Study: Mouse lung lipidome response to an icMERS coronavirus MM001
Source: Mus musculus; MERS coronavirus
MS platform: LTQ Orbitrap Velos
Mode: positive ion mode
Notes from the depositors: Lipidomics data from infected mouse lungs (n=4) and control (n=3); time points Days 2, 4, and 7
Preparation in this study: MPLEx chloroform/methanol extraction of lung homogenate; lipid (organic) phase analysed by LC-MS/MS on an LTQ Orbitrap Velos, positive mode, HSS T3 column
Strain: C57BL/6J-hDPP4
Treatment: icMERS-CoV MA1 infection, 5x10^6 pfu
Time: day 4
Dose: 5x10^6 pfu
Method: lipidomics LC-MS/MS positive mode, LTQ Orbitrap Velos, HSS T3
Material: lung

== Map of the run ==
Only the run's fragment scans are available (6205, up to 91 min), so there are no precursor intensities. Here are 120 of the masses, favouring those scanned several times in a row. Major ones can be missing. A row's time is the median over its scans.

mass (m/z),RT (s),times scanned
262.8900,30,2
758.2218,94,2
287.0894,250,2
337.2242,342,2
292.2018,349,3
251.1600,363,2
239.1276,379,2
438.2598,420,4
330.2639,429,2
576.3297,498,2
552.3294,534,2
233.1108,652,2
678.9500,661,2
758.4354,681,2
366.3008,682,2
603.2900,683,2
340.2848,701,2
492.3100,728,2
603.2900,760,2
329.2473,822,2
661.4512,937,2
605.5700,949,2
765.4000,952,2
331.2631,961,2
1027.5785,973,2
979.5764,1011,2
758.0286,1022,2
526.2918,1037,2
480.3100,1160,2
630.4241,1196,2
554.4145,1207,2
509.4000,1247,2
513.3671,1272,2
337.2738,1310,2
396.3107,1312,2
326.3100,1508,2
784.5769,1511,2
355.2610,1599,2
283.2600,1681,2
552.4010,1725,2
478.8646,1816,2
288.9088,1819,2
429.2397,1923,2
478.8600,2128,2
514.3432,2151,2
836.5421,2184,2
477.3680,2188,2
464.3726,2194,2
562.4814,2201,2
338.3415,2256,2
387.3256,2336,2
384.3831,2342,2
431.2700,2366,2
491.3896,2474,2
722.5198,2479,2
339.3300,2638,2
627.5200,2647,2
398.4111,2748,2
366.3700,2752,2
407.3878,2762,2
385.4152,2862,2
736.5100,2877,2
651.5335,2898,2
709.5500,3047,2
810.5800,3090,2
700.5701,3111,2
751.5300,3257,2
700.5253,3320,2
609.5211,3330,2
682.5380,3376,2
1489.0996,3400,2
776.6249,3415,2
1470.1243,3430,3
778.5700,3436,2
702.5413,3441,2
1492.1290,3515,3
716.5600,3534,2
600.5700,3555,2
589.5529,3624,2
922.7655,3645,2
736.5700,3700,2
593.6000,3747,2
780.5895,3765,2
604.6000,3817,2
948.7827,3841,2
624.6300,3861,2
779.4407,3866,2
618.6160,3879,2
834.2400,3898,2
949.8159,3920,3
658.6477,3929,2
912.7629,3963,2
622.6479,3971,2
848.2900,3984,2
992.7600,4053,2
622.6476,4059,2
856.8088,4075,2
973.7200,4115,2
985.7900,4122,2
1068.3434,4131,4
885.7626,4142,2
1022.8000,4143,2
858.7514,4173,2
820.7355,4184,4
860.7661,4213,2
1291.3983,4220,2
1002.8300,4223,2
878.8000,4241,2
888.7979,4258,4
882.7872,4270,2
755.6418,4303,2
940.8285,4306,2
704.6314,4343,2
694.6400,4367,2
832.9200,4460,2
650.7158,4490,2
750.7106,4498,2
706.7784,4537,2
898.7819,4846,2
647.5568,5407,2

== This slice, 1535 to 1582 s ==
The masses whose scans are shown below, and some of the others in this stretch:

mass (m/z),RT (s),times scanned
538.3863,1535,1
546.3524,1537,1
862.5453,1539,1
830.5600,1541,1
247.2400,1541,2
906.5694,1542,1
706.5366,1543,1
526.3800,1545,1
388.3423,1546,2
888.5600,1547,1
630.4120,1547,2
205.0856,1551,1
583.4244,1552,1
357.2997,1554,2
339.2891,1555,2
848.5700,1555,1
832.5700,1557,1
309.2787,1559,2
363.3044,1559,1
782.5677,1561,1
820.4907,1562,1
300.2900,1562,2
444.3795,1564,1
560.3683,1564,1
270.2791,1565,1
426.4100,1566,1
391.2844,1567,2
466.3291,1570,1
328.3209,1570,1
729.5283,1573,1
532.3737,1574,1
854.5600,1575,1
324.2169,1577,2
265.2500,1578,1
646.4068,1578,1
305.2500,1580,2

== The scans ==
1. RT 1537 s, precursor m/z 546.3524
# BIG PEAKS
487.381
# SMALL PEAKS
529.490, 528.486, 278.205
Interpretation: The ion is C26H54NNaO7P+. This scan alone may not settle the call.

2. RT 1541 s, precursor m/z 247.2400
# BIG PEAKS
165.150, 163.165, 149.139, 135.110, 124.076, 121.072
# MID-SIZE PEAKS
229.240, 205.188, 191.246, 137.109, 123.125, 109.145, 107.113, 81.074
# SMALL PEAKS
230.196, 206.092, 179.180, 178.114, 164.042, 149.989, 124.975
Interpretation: The ion is C18H31+. This scan alone may not settle the call. Much of the strong signal is not assigned to this ion.

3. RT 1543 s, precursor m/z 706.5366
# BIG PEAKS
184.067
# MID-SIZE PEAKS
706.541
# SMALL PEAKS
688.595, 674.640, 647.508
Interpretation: Best ion formula, uncertain: C38H77NO8P+. This scan alone may not settle the call. Much of the strong signal is not assigned to this ion.

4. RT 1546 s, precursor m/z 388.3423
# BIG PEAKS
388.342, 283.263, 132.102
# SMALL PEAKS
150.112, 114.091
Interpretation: [M+H]+ of C22H45NO4; probably 2-[bis(2-hydroxyethyl)amino]ethyl hexadecanoate, CCCCCCCCCCCCCCCC(=O)OCCN(CCO)CCO or a near isomer. (p = 0.71).
Peaks: 388.342: C22H46NO4+ (precursor); 283.263: C18H35O2+; 132.102: C6H14NO2+

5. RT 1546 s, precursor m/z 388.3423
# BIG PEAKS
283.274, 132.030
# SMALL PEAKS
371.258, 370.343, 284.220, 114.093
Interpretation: The ion is C22H46NO4+. This scan alone may not settle the call.

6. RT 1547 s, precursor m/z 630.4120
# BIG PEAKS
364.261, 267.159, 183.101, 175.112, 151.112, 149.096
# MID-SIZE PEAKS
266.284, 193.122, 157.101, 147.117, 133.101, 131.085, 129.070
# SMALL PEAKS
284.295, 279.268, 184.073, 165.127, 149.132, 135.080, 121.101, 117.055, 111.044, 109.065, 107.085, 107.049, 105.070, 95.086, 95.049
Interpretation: Small ions: 157.101 C12H13+, 147.117 C11H15+, 133.101 C10H13+, 131.085 C10H11+, 129.070 C10H9+, 121.101 C9H13+, 117.055 C5H9O3+, 105.070 C8H9+. Formula candidates: C33H61NO8P+ 0.29. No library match.

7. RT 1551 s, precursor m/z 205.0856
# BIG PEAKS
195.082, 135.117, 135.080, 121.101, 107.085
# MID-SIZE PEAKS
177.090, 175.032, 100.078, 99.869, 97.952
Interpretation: Best ion formula, uncertain: C12H13O3+. (p = 0.71).
Ranked candidates for C12H12O3 [M+H]+: 3,5,6-trimethylbenzene-1,2,4-tricarbaldehyde, Cc1c(C)c(C=O)c(C=O)c(C)c1C=O (0.09); 2,4,6-trimethylbenzene-1,3,5-tricarbaldehyde, Cc1c(C=O)c(C)c(C=O)c(C)c1C=O (0.04); other (0.87)
Peaks: 177.090: C11H13O2+ (CO lost); 135.080: C9H11O+ (C3H2O2 lost); 121.101: C9H13+ (C3O3 lost); 107.085: C8H11+ (C4H2O3 lost)

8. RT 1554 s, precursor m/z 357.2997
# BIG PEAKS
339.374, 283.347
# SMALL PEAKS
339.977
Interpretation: The ion is C21H41O4+. This scan alone may not settle the call. Much of the strong signal is not assigned to this ion.

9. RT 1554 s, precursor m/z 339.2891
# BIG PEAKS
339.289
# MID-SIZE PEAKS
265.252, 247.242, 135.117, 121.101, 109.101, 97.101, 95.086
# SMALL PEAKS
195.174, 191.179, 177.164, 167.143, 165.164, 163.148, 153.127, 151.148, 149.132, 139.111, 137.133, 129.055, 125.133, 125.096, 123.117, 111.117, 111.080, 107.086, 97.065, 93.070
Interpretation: The ion is C21H39O3+. (p = 1.00). Class: Glycerolipids.
Peaks: 339.289: C21H39O3+ (precursor); 265.252: C18H33O+ (C3H6O2 lost); 247.242: C18H31+ (C3H8O3 lost); 195.174: C13H23O+; 191.179: C14H23+; 177.164: C13H21+; 167.143: C11H19O+; 165.164: C12H21+; 163.148: C12H19+; 153.127: C10H17O+; 151.148: C11H19+; 149.132: C11H17+; 139.111: C9H15O+; 137.133: C10H17+; 135.117: C10H15+; 129.055: C6H9O3+; 125.133: C9H17+; 125.096: C8H13O+; 123.117: C9H15+; 121.101: C9H13+; 111.117: C8H15+; 111.080: C7H11O+; 109.101: C8H13+; 107.086: C8H11+; 97.101: C7H13+; 97.065: C6H9O+; 95.086: C7H11+; 93.070: C7H9+

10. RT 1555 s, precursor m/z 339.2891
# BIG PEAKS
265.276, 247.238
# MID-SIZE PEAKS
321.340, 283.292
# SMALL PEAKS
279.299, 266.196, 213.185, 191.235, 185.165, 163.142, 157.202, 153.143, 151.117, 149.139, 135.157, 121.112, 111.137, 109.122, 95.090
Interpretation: The ion is C21H39O3+. This scan alone may not settle the call.

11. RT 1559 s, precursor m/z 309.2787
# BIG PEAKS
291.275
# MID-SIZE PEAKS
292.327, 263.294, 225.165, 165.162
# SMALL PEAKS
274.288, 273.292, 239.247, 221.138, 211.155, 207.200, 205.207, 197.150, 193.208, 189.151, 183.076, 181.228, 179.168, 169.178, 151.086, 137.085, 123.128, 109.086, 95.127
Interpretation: Best ion formula, uncertain: C20H37O2+. Much of the strong signal is not assigned to this ion.

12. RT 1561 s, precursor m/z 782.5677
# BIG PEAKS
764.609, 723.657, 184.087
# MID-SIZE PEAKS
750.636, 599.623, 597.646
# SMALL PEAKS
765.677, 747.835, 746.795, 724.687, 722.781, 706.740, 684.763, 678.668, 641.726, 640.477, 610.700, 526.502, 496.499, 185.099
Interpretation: Probably PC 36:4, C44H80NO8P, as [M+H]+.

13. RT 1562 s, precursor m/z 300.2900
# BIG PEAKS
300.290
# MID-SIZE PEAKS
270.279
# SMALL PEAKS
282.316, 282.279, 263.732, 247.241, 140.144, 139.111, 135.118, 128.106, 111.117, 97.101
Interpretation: C18H38NO2+; most likely C18H37NO2 as [M+H]+. No structure assigned. (p = 0.98).
Peaks: 300.290: C18H38NO2+ (precursor); 282.279: C18H36NO+ (H2O lost); 270.279: C17H36NO+ (CH2O lost); 247.241: C18H31+ (2 H2O + NH3 lost); 140.144: C9H18N+; 135.118: C10H15+; 128.106: C7H14NO+; 111.117: C8H15+; 97.101: C7H13+

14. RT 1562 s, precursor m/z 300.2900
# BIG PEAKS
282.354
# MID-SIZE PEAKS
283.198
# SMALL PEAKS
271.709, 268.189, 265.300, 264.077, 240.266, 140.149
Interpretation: Best ion formula, uncertain: C18H38NO2+.

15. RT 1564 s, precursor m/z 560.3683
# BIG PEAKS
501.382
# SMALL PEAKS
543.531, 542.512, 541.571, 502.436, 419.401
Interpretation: The ion is C27H56NNaO7P+. This ion alone may not settle the call.

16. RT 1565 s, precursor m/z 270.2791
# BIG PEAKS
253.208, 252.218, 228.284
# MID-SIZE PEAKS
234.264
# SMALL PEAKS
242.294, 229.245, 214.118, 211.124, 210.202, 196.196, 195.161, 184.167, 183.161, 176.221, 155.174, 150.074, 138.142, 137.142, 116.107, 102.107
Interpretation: Best ion formula, uncertain: C17H36NO+.

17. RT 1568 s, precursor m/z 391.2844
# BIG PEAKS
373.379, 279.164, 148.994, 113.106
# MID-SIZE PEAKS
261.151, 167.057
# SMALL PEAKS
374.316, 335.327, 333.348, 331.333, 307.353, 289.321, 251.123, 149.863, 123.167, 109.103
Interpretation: Best ion formula, uncertain: C24H39O4+. Much of the strong signal is not assigned to this ion.

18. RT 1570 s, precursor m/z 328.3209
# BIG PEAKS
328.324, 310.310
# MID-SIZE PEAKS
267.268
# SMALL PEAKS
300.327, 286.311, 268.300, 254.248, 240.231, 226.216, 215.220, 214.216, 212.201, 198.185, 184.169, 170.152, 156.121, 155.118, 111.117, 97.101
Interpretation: [M+H]+ of C20H41NO2; a weak lead is NAE 18:0, CCCCCCCCCCCCCCCCCC(=O)NCCO or something close to it. (p = 0.56).
Ranked candidates for C20H41NO2 [M+H]+: NAE 18:0, CCCCCCCCCCCCCCCCCC(=O)NCCO (0.34); N-(hydroxymethyl)-N-methyloctadecanamide, CCCCCCCCCCCCCCCCCC(=O)N(C)CO (0.07); other (0.59)
Peaks: 328.324: C20H42NO2+ (precursor); 310.310: C20H40NO+ (H2O lost); 267.268: C18H35O+ (C2H7NO lost)

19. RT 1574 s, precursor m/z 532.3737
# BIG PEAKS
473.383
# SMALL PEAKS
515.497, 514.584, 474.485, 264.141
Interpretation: Formula candidates: C28H55NO6P+ 0.14. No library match.

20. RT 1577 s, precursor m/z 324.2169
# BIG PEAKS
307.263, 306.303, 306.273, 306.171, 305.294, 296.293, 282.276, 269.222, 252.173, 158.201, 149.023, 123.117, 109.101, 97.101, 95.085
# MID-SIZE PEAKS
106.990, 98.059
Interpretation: Best ion formula, uncertain: C18H30NO4+.

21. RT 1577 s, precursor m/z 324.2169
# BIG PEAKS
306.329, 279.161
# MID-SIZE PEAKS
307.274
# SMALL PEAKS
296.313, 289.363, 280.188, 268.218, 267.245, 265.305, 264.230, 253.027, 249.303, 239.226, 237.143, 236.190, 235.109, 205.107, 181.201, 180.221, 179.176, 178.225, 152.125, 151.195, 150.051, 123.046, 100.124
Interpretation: Best ion formula, uncertain: C18H30NO4+. This scan alone may not settle the call. (p = 0.74).
Peaks: 279.161: C16H23O4+ (C2H7N lost)

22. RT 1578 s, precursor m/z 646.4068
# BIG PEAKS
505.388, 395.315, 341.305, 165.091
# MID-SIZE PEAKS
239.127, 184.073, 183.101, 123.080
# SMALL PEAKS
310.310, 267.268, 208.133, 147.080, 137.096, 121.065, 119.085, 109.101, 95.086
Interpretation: Best ion formula, uncertain: C33H61NO9P+. (p = 0.77).
Peaks: 505.388: C31H53O5+; 395.315: C24H43O4+; 341.305: C21H41O3+; 267.268: C18H35O+; 239.127: C13H19O4+; 184.073: C5H15NO4P+; 183.101: C10H15O3+; 165.091: C10H13O2+; 137.096: C9H13O+; 123.080: C8H11O+

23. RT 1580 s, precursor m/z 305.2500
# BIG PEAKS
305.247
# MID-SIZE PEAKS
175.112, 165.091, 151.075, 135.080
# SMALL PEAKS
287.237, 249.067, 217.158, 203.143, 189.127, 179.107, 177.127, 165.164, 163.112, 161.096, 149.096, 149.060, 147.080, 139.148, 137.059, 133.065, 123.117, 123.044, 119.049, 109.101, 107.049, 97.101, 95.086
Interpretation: Best ion formula, uncertain: C20H33O2+. (p = 0.74).
Peaks: 305.247: C20H33O2+ (precursor); 287.237: C20H31O+ (H2O lost); 217.158: C15H21O+ (C5H12O lost); 203.143: C14H19O+; 189.127: C13H17O+; 179.107: C11H15O2+; 177.127: C12H17O+; 175.112: C12H15O+; 165.164: C12H21+; 165.091: C10H13O2+; 163.112: C11H15O+; 161.096: C11H13O+; 151.075: C9H11O2+; 149.096: C10H13O+; 147.080: C10H11O+; 139.148: C10H19+; 137.059: C8H9O2+; 135.080: C9H11O+; 133.065: C9H9O+; 123.117: C9H15+; 123.044: C7H7O2+; 119.049: C8H7O+; 109.101: C8H13+; 107.049: C7H7O+; 97.101: C7H13+; 95.086: C7H11+

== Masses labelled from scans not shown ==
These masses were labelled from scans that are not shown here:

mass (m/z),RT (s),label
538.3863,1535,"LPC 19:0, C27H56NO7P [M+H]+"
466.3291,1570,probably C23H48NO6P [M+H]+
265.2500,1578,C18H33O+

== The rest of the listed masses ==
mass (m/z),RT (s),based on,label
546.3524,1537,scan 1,probably C26H54NNaO7P+
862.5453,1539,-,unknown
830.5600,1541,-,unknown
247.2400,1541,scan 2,probably C18H31+ (the spectrum may be mixed)
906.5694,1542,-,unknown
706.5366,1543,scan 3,tentatively C38H77NO8P+ (the spectrum may be mixed)
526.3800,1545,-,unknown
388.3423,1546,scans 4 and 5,"likely 2-[bis(2-hydroxyethyl)amino]ethyl hexadecanoate or an isomer, C22H45NO4 [M+H]+, usually a lab contaminant"
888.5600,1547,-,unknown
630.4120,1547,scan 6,unknown
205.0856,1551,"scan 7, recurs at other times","tentatively C12H13O3+ (perhaps background, or a peak's tail)"
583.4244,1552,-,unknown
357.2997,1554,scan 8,probably C21H41O4+ (the spectrum may be mixed)
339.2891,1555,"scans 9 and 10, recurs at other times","C21H39O3+ (perhaps background, or a peak's tail)"
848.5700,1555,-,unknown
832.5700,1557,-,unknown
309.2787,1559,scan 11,tentatively C20H37O2+ (the spectrum may be mixed)
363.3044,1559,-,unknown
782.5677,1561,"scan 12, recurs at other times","likely PC 36:4, C44H80NO8P [M+H]+ (perhaps background, or a peak's tail)"
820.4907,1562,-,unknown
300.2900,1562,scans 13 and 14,probably C18H37NO2 [M+H]+
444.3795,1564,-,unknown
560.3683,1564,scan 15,probably C27H56NNaO7P+
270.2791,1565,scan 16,tentatively C17H36NO+
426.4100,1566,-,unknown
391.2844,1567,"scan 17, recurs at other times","tentatively C24H39O4+ (the spectrum may be mixed) (perhaps background, or a peak's tail)"
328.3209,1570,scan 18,"tentatively NAE 18:0 or an isomer, C20H41NO2 [M+H]+"
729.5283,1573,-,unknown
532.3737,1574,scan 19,unknown
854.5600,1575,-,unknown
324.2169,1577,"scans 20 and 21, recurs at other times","tentatively C18H30NO4+ (perhaps background, or a peak's tail)"
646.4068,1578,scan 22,tentatively C33H61NO9P+
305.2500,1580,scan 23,tentatively C20H33O2+